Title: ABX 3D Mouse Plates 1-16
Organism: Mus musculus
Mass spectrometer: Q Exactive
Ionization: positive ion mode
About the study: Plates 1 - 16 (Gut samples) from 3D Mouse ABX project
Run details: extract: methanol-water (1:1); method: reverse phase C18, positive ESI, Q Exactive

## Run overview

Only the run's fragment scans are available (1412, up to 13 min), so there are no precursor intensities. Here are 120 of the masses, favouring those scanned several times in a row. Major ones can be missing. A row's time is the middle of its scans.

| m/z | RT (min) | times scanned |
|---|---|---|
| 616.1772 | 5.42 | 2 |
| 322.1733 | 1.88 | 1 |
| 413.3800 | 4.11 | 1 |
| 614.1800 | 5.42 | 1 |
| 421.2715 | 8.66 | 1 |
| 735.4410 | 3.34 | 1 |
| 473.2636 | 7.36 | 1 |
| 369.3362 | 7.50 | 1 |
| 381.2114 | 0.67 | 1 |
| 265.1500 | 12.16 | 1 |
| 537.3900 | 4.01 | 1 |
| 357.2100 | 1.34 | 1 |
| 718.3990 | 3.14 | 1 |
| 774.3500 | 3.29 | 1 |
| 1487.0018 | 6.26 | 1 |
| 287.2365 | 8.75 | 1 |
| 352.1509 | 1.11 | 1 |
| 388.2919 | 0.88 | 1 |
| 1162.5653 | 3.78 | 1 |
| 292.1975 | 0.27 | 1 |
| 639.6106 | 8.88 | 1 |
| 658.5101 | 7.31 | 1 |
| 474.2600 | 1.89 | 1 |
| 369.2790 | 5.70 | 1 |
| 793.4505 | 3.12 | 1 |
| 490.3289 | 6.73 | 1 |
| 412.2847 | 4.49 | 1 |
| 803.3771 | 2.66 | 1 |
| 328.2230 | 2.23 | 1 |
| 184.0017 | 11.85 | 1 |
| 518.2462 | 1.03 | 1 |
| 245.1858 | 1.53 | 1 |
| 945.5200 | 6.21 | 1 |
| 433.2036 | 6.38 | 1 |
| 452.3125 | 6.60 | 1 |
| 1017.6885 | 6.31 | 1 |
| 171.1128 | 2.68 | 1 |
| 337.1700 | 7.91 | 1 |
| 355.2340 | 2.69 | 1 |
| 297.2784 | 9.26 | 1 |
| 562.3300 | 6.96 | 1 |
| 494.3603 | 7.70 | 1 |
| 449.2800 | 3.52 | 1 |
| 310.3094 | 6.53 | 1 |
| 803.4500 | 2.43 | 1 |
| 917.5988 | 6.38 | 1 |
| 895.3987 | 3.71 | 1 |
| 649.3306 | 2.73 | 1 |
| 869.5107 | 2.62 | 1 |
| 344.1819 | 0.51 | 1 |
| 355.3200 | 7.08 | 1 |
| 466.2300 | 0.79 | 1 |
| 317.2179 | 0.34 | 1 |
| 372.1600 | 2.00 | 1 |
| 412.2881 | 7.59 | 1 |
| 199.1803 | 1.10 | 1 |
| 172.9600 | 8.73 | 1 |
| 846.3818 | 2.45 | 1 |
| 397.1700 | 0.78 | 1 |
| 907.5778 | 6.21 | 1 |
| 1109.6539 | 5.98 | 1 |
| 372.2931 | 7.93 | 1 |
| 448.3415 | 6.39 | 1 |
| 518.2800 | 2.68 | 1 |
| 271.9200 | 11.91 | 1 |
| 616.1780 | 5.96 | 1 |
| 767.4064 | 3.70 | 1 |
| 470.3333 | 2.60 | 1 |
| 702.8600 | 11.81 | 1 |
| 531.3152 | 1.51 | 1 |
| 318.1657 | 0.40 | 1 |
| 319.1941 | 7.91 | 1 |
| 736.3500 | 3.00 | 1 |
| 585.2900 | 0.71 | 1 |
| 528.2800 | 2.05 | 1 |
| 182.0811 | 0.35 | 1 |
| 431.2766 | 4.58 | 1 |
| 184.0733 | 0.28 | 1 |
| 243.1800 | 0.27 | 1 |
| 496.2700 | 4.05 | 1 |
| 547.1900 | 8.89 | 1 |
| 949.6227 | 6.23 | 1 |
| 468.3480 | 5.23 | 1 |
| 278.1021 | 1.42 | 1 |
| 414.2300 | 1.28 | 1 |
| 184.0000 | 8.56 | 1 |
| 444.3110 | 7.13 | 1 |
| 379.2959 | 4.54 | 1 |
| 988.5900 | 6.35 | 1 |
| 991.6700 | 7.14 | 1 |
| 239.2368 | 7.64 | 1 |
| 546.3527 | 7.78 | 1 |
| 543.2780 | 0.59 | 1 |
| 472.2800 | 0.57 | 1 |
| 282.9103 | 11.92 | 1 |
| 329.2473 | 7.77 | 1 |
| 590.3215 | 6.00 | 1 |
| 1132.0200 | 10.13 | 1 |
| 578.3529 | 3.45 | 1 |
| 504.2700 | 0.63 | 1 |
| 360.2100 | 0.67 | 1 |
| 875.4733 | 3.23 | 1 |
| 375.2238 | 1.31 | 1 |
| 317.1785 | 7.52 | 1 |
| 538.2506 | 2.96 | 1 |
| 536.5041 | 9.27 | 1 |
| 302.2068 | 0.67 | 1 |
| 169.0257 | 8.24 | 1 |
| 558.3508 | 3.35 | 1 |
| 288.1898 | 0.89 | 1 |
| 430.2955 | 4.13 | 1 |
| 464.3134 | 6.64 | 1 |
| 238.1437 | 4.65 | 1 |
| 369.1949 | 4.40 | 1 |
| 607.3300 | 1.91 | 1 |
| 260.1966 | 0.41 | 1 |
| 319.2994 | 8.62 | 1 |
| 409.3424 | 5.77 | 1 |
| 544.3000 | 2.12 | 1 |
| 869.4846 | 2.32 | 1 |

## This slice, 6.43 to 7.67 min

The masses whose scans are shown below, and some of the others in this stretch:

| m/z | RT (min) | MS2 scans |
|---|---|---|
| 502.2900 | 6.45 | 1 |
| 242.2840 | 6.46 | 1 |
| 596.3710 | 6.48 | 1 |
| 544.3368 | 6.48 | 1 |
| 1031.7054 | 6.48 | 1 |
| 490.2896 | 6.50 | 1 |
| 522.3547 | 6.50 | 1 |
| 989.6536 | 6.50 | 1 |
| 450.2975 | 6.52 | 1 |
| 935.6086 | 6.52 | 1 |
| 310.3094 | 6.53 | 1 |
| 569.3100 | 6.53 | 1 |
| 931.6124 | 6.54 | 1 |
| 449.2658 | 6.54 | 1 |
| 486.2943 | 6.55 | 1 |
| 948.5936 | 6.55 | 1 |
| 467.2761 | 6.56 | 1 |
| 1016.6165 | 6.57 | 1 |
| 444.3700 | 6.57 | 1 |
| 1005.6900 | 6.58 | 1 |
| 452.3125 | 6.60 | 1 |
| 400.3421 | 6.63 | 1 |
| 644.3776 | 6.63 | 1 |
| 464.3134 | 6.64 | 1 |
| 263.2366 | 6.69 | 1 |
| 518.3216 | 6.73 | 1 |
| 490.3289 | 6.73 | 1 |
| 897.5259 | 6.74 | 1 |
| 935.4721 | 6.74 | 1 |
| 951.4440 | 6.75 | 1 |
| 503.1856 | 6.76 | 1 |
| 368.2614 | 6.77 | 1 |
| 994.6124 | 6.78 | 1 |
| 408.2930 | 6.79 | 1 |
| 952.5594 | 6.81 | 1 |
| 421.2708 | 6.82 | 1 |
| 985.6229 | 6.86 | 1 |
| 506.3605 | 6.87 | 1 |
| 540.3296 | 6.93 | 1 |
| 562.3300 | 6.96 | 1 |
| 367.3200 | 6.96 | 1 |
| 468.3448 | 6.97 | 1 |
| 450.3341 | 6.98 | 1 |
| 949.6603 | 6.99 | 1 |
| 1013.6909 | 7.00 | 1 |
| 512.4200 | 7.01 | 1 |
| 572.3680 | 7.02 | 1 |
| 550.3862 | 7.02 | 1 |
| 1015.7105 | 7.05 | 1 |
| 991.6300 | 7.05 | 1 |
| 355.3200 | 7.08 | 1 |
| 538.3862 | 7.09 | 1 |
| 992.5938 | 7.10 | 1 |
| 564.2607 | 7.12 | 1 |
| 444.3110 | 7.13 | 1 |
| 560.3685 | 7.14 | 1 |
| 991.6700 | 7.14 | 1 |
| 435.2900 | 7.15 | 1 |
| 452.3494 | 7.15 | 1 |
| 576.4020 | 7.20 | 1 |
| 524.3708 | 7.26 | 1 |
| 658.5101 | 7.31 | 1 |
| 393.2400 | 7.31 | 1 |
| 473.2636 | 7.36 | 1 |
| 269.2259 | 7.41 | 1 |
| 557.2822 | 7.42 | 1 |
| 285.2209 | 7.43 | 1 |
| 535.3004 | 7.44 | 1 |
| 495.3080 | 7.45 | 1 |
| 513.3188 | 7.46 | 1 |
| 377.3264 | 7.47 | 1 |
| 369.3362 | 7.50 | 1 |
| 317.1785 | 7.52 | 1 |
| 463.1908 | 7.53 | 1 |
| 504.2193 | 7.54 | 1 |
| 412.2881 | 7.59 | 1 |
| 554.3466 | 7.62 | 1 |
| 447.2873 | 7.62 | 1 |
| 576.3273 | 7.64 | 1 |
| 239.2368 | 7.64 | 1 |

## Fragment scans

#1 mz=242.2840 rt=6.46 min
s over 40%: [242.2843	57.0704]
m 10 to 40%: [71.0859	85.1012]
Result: Ion formula C16H36N+; adduct and structure open. (p = 1.00). Likely class: Organonitrogen compounds.
Peaks: 57.0704: C4H9+ | 71.0859: C5H11+ | 85.1012: C6H13+ | 242.2843: C16H36N+ precursor

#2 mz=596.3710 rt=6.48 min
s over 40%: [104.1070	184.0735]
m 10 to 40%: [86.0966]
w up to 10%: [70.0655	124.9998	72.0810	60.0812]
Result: LPC 24:6, C32H54NO7P, [M+H]+; lysophosphatidylcholine by its class-specific fragments.
Peaks: 70.0655: C4H8N+ | 72.0810: C4H10N+ | 86.0966: C5H12N+ | 104.1070: C5H14NO+ | 124.9998: C2H6O4P+ | 184.0735: C5H15NO4P+

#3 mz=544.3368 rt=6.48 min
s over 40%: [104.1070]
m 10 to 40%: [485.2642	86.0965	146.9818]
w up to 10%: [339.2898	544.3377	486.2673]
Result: LPC 18:1, C26H52NO7P, [M+Na]+ (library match). Double-bond position and branching are not determined. (lysophosphatidylcholine).
Peaks: 86.0965: C5H12N+ | 104.1070: C5H14NO+ | 146.9818: C2H5NaO4P+ | 339.2898: C21H39O3+ | 485.2642: C23H43NaO7P+ (C3H9N lost) | 544.3377: C26H52NNaO7P+ precursor

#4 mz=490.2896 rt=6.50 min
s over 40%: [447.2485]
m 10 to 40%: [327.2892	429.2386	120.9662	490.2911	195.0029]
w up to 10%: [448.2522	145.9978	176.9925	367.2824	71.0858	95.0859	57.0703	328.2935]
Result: A weak lead: LPE 17:0, C22H46NO7P, [M+Na]+. (p = 0.96).
Peaks: 71.0858: C5H11+ | 95.0859: C7H11+ | 145.9978: C2H6NNaO3P+ | 176.9925: C3H7NaO5P+ | 195.0029: C3H9NaO6P+ | 327.2892: C20H39O3+ | 367.2824: C20H40NaO4+ | 429.2386: C20H39NaO6P+ (C2H7NO lost) | 447.2485: C20H41NaO7P+ (C2H5N lost) | 490.2911: C22H46NNaO7P+ precursor

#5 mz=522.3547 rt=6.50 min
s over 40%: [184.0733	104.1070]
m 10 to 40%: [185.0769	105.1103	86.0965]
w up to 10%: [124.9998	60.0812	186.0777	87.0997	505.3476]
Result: Appears at about the same time as scan 3, and together they fit one molecule, C26H52NO7P, as [M+Na]+ there and [M+H]+ here. Lipid: LPC 18:1 (C26H52NO7P, [M+H]+).
Peaks: 60.0812: C3H10N+ | 86.0965: C5H12N+ | 104.1070: C5H14NO+ | 124.9998: C2H6O4P+ | 184.0733: C5H15NO4P+

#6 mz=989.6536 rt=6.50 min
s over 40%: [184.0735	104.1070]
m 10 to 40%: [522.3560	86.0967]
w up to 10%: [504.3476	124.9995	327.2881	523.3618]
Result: By mass alone: 104.1070 C5H14NO+, 86.0967 C5H12N+.

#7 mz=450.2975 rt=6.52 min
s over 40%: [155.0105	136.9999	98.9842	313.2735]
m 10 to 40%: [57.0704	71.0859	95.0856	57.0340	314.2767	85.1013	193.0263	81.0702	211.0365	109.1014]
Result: Ion formula C22H45NO6P+; adduct and structure open. Another ion of the same compound would help confirm this. (p = 0.91).
Peaks: 57.0340: C3H5O+ | 57.0704: C4H9+ | 71.0859: C5H11+ | 81.0702: C6H9+ | 85.1013: C6H13+ | 95.0856: C7H11+ | 98.9842: H4O4P+ | 109.1014: C8H13+ | 136.9999: C3H6O4P+ | 155.0105: C3H8O5P+ | 193.0263: C6H10O5P+ | 211.0365: C6H12O6P+ | 313.2735: C19H37O3+

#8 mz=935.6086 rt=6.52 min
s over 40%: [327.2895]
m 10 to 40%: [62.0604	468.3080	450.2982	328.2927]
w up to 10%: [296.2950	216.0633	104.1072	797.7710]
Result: Appears at about the same time as scan 4, and together they fit one molecule, C22H46NO7P, as [M+Na]+ there and [2M+H]+ here. That would make the ion C44H93N2O14P2+.
Peaks: 62.0604: C2H8NO+ | 296.2950: C19H38NO+ | 327.2895: C20H39O3+ | 450.2982: C22H45NO6P+ | 468.3080: C22H47NO7P+

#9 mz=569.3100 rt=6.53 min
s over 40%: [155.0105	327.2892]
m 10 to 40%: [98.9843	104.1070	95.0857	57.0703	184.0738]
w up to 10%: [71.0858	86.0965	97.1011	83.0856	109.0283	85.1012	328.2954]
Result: By mass alone: 109.0283 C6H5O2+, 104.1070 C5H14NO+, 97.1011 C7H13+, 95.0857 C7H11+, 86.0965 C5H12N+, 85.1012 C6H13+, 83.0856 C6H11+, 71.0858 C5H11+, 57.0703 C4H9+.

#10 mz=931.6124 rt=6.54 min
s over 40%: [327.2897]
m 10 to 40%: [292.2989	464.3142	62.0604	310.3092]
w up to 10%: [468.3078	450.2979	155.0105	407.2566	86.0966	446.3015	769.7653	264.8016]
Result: By mass alone: 86.0966 C5H12N+, 62.0604 C2H8NO+.

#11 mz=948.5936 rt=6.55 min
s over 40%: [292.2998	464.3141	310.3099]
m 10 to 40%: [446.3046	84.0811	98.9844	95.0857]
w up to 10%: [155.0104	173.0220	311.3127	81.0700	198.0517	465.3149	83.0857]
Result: By mass alone: 95.0857 C7H11+, 84.0811 C5H10N+, 81.0700 C6H9+.

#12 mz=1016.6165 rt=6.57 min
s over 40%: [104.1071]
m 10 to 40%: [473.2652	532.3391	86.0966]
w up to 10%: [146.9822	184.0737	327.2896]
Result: By mass alone: 104.1071 C5H14NO+, 86.0966 C5H12N+.

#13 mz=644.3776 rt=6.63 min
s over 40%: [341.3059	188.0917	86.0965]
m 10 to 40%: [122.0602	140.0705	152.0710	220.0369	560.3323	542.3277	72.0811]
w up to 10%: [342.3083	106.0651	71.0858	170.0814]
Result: Ion C29H59NO12P+, likely [M+H]+ of C29H58NO12P; structure open. (p = 0.91). Likely class: Glycerophospholipids.
Peaks: 71.0858: C5H11+ | 72.0811: C4H10N+ | 86.0965: C5H12N+ | 106.0651: C7H8N+ | 122.0602: C7H8NO+ | 140.0705: C7H10NO2+ | 152.0710: C8H10NO2+ | 170.0814: C8H12NO3+ | 188.0917: C8H14NO4+ | 220.0369: C7H11NO5P+ | 341.3059: C21H41O3+
Structure candidates for C29H58NO12P [M+H]+, most likely first: CCCCCCCCCCCCCCCCCC(=O)OCC(O)COP(=O)(O)OCCNCC1(O)OCC(O)C(O)C1O: 0.19 | CCCCCCCCCCCCCCCCCC(=O)OC(CO)COP(=O)(O)OCCNCC1(O)OCC(O)C(O)C1O: 0.15 | something else: 0.66

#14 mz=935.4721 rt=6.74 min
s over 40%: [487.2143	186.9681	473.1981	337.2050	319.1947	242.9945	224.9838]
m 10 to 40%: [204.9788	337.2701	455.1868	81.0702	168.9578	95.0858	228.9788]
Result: By mass alone: 95.0858 C7H11+, 81.0702 C6H9+.

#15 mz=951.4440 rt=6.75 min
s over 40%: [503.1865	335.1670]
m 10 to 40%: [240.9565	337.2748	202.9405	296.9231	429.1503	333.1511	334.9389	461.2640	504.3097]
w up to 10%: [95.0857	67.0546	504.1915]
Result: By mass alone: 95.0857 C7H11+, 67.0546 C5H7+.

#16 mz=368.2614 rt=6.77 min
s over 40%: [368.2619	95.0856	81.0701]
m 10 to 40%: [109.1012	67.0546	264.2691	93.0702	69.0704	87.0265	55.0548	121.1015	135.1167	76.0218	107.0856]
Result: Ion C21H38NO2S+, likely [M+H]+ of C21H37NO2S; structure open. (p = 0.78). Likely class: Carboxylic acids and derivatives.
Peaks: 55.0548: C4H7+ | 67.0546: C5H7+ | 69.0704: C5H9+ | 76.0218: C2H6NS+ | 81.0701: C6H9+ | 87.0265: C4H7S+ | 93.0702: C7H9+ | 95.0856: C7H11+ | 107.0856: C8H11+ | 109.1012: C8H13+ | 121.1015: C9H13+ | 135.1167: C10H15+ | 264.2691: C18H34N+ | 368.2619: C21H38NO2S+ precursor
Structure candidates for C21H37NO2S [M+H]+, most likely first: CCCCCC=CCC=CCCCCCCCC1NC(C(=O)O)CS1 (in silico): 0.22 | something else: 0.78

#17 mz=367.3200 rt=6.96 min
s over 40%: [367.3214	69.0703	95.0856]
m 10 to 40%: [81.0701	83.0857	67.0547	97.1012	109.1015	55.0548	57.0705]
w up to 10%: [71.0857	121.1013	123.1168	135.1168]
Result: Ion formula C23H43O3+; adduct and structure open. (p = 1.00). Likely class: Glycerolipids.
Peaks: 55.0548: C4H7+ | 57.0705: C4H9+ | 67.0547: C5H7+ | 69.0703: C5H9+ | 71.0857: C5H11+ | 81.0701: C6H9+ | 83.0857: C6H11+ | 95.0856: C7H11+ | 97.1012: C7H13+ | 109.1015: C8H13+ | 121.1013: C9H13+ | 123.1168: C9H15+ | 135.1168: C10H15+ | 367.3214: C23H43O3+ precursor

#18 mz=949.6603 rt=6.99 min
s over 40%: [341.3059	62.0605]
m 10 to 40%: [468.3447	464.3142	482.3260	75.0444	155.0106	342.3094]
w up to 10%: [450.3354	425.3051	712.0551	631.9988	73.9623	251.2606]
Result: Best ion formula, uncertain: C46H99N2O13P2+. Another ion of the same compound would help confirm this. (p = 0.66).
Peaks: 62.0605: C2H8NO+ | 75.0444: C3H7O2+ | 155.0106: C3H8O5P+ | 341.3059: C21H41O3+ | 464.3142: C23H47NO6P+ | 468.3447: C23H51NO6P+

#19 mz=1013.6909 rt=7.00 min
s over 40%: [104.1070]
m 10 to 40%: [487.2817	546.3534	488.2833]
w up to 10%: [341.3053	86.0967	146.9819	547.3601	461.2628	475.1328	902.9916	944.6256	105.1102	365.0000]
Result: By mass alone: 104.1070 C5H14NO+, 86.0967 C5H12N+.

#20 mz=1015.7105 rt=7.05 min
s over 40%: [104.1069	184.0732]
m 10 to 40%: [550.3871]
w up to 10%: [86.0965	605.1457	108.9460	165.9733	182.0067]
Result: By mass alone: 104.1069 C5H14NO+, 86.0965 C5H12N+.

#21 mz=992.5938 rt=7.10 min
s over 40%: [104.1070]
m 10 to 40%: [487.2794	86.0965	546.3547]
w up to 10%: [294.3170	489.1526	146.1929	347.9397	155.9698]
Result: By mass alone: 104.1070 C5H14NO+, 86.0965 C5H12N+.

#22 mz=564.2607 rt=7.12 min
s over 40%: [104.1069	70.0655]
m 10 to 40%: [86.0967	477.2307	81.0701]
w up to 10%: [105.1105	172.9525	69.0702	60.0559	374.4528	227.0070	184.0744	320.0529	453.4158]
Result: By mass alone: 104.1069 C5H14NO+, 86.0967 C5H12N+, 81.0701 C6H9+, 70.0655 C4H8N+, 69.0702 C5H9+.

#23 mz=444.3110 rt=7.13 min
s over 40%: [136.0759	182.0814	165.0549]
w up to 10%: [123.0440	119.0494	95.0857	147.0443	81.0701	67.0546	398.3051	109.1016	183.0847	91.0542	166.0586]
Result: A weak lead: FA 18:2 amide of tyrosine, C27H41NO4, [M+H]+. (p = 0.60).
Peaks: 67.0546: C5H7+ | 81.0701: C6H9+ | 95.0857: C7H11+ | 119.0494: C8H7O+ | 123.0440: C7H7O2+ | 136.0759: C8H10NO+ | 147.0443: C9H7O2+ | 165.0549: C9H9O3+ | 182.0814: C9H12NO3+ | 398.3051: C26H40NO2+ (CH2O2 lost)

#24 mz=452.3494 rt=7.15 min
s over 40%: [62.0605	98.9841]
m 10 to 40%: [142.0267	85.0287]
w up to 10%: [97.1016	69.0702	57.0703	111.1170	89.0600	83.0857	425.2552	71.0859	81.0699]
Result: By mass alone: 111.1170 C8H15+, 97.1016 C7H13+, 89.0600 C4H9O2+, 85.0287 C4H5O2+, 83.0857 C6H11+, 69.0702 C5H9+, 62.0605 C2H8NO+, 57.0703 C4H9+. Tentative formulas, best first: C23H51NO5P+ 0.40.

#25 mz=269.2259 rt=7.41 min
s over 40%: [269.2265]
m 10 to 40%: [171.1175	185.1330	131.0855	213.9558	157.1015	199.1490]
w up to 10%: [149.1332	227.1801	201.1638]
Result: Ion formula C20H29+; adduct and structure open. (p = 1.00).
Peaks: 131.0855: C10H11+ | 149.1332: C11H17+ | 157.1015: C12H13+ | 171.1175: C13H15+ (C7H14 lost) | 185.1330: C14H17+ (C6H12 lost) | 199.1490: C15H19+ (C5H10 lost) | 201.1638: C15H21+ (C5H8 lost) | 227.1801: C17H23+ (C3H6 lost) | 269.2265: C20H29+ precursor

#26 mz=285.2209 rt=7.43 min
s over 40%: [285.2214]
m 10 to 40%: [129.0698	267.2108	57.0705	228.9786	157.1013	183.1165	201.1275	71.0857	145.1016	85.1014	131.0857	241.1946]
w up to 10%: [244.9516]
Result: Best ion formula, uncertain: C20H29O+. (p = 0.87).
Peaks: 57.0705: C4H9+ | 71.0857: C5H11+ | 85.1014: C6H13+ | 129.0698: C10H9+ | 131.0857: C10H11+ | 145.1016: C11H13+ | 157.1013: C12H13+ | 183.1165: C14H15+ | 201.1275: C14H17O+ (C6H12 lost) | 241.1946: C18H25+ (C2H4O lost) | 267.2108: C20H27+ (H2O lost) | 285.2214: C20H29O+ precursor

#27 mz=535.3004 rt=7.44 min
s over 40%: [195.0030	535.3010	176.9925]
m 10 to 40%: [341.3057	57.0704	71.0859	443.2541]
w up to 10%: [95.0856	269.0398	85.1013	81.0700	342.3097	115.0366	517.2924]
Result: [M+Na]+ of LPG 18:0, C24H49O9P. (p = 0.91).
Peaks: 57.0704: C4H9+ | 71.0859: C5H11+ | 81.0700: C6H9+ | 85.1013: C6H13+ | 95.0856: C7H11+ | 115.0366: C3H8NaO3+ | 176.9925: C3H7NaO5P+ | 195.0030: C3H9NaO6P+ | 269.0398: C6H15NaO8P+ | 341.3057: C21H41O3+ | 443.2541: C21H41NaO6P+ (C3H8O3 lost) | 535.3010: C24H49NaO9P+ precursor

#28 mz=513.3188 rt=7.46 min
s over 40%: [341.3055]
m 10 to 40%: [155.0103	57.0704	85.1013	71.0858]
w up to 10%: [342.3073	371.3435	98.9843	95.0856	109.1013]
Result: Appears at about the same time as scan 27, and the two masses fit one molecule, C24H49O9P, as [M+Na]+ there and [M+H]+ here. Probably LPG 18:0, C24H49O9P, as [M+H]+. (p = 0.71).
Peaks: 57.0704: C4H9+ | 71.0858: C5H11+ | 85.1013: C6H13+ | 95.0856: C7H11+ | 98.9843: H4O4P+ | 109.1013: C8H13+ | 155.0103: C3H8O5P+ | 341.3055: C21H41O3+

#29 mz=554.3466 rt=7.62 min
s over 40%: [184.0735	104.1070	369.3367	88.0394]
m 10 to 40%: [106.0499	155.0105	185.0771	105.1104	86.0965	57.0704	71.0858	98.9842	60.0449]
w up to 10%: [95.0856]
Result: A weak lead: LPS 20:0, C26H52NO9P, [M+H]+. (p = 0.68).
Peaks: 57.0704: C4H9+ | 60.0449: C2H6NO+ | 71.0858: C5H11+ | 86.0965: C5H12N+ | 88.0394: C3H6NO2+ | 95.0856: C7H11+ | 98.9842: H4O4P+ | 104.1070: C5H14NO+ | 106.0499: C3H8NO3+ | 155.0105: C3H8O5P+ | 184.0735: C5H15NO4P+ | 369.3367: C23H45O3+

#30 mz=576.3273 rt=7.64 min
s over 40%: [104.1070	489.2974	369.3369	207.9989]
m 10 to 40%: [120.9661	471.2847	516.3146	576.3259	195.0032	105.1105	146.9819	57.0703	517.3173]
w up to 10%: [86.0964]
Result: Elutes with scan 29, and together they fit one molecule, C26H52NO9P, as [M+H]+ there and [M+Na]+ here. So this ion is probably C26H52NNaO9P+.
Peaks: 57.0703: C4H9+ | 86.0964: C5H12N+ | 104.1070: C5H14NO+ | 146.9819: C2H5NaO4P+ | 195.0032: C3H9NaO6P+ | 207.9989: C3H8NNaO6P+ | 369.3369: C23H45O3+ | 471.2847: C23H45NaO6P+ | 489.2974: C25H46O7P+ | 576.3259: C26H52NNaO9P+ precursor

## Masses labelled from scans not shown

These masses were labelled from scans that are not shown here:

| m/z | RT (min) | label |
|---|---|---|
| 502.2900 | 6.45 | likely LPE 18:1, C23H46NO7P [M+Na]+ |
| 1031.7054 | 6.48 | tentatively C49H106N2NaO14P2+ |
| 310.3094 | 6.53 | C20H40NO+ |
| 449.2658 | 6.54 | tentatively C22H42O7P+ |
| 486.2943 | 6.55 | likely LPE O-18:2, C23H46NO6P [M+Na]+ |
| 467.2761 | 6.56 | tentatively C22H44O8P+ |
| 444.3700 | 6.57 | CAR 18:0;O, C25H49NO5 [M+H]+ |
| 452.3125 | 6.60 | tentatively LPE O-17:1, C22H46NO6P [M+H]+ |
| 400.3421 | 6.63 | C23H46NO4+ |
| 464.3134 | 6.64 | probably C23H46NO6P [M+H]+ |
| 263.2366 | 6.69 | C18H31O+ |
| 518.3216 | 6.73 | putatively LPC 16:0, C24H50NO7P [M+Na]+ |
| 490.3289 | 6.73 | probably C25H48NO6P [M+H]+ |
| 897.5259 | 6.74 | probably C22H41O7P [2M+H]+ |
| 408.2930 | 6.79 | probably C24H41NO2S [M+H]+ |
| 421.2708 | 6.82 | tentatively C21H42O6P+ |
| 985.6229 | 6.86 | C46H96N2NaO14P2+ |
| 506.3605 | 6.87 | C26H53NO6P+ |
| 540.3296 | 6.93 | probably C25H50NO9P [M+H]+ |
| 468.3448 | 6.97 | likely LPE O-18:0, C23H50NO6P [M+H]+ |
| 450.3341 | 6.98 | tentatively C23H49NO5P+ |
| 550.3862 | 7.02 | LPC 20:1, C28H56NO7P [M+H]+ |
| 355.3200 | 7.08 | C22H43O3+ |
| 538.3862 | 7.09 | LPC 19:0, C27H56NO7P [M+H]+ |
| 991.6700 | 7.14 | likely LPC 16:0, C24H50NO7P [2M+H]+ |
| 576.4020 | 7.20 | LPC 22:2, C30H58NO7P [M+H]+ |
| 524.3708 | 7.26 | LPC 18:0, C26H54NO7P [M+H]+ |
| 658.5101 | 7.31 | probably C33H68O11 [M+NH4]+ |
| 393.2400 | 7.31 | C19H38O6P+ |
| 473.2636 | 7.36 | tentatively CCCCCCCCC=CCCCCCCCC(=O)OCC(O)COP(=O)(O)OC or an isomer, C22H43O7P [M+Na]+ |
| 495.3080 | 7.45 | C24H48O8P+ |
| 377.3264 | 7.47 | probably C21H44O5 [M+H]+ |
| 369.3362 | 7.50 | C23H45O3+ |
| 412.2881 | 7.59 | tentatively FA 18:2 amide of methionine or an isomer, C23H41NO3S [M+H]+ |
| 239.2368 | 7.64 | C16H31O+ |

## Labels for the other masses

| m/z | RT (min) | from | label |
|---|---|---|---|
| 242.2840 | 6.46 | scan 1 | C16H36N+ |
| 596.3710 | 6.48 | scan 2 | LPC 24:6, C32H54NO7P [M+H]+ |
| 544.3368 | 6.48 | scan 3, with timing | probably [M+Na]+ of the molecule that gives 522.3547 (LPC 18:1) |
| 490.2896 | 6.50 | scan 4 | tentatively LPE 17:0, C22H46NO7P [M+Na]+ |
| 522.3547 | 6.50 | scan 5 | LPC 18:1, C26H52NO7P [M+H]+ |
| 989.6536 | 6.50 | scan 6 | no label |
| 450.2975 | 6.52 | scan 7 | probably C22H45NO6P+ |
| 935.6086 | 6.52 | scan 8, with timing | probably [2M+H]+ of the molecule that gives 490.2896 (tentatively LPE 17:0) |
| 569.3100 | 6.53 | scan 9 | no label |
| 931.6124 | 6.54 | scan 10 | no label |
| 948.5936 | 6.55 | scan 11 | no label |
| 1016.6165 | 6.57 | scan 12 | no label |
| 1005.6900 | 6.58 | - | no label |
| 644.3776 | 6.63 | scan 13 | probably C29H58NO12P [M+H]+ |
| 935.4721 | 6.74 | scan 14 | no label |
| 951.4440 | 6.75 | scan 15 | no label |
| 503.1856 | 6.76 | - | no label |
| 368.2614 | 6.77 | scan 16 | probably C21H37NO2S [M+H]+ |
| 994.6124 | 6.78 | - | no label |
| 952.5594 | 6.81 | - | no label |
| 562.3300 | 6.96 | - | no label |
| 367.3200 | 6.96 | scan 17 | C23H43O3+ |
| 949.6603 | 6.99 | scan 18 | tentatively C46H99N2O13P2+ |
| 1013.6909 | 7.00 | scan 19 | no label |
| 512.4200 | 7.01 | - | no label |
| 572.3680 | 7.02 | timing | probably [M+Na]+ of the molecule that gives 550.3862 (LPC 20:1) |
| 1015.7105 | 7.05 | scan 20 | no label |
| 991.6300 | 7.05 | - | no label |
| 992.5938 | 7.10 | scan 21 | no label |
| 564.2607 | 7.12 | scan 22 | no label |
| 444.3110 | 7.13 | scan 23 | tentatively FA 18:2 amide of tyrosine, C27H41NO4 [M+H]+ |
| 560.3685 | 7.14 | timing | probably [M+Na]+ of the molecule that gives 538.3862 (LPC 19:0) |
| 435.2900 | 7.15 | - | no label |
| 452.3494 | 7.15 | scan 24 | no label |
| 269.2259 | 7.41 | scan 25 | C20H29+ |
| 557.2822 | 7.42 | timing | probably [M+2Na-H]+ of the molecule that gives 513.3188 (likely LPG 18:0) |
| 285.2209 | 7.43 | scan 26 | tentatively C20H29O+ |
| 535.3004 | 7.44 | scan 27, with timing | probably [M+Na]+ of the molecule that gives 513.3188 (likely LPG 18:0) |
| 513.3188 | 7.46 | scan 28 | likely LPG 18:0, C24H49O9P [M+H]+ |
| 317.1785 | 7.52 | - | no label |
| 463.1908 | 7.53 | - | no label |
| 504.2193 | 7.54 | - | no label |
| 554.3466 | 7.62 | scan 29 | tentatively LPS 20:0, C26H52NO9P [M+H]+ |
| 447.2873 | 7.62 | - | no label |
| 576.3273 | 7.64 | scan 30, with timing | probably [M+Na]+ of the molecule that gives 554.3466 (tentatively LPS 20:0) |

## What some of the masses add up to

- At 6.50 min, 2 masses probably come from one molecule, tentatively LPE 17:0 (C22H46NO7P): 490.2896 [M+Na]+ and 935.6086 [2M+H]+.
- At 6.50 min, 2 masses probably come from one molecule, LPC 18:1 (C26H52NO7P): 522.3547 [M+H]+ and 544.3368 [M+Na]+.
- At 7.02 min, 2 masses probably come from one molecule, LPC 20:1 (C28H56NO7P): 550.3862 [M+H]+ and 572.3680 [M+Na]+.
- At 7.09 min, 2 masses probably come from one molecule, LPC 19:0 (C27H56NO7P): 538.3862 [M+H]+ and 560.3685 [M+Na]+.
- At 7.46 min, 3 masses probably come from one molecule, likely LPG 18:0 (C24H49O9P): 513.3188 [M+H]+, 535.3004 [M+Na]+ and 557.2822 [M+2Na-H]+.
- At 7.62 min, 2 masses probably come from one molecule, tentatively LPS 20:0 (C26H52NO9P): 554.3466 [M+H]+ and 576.3273 [M+Na]+.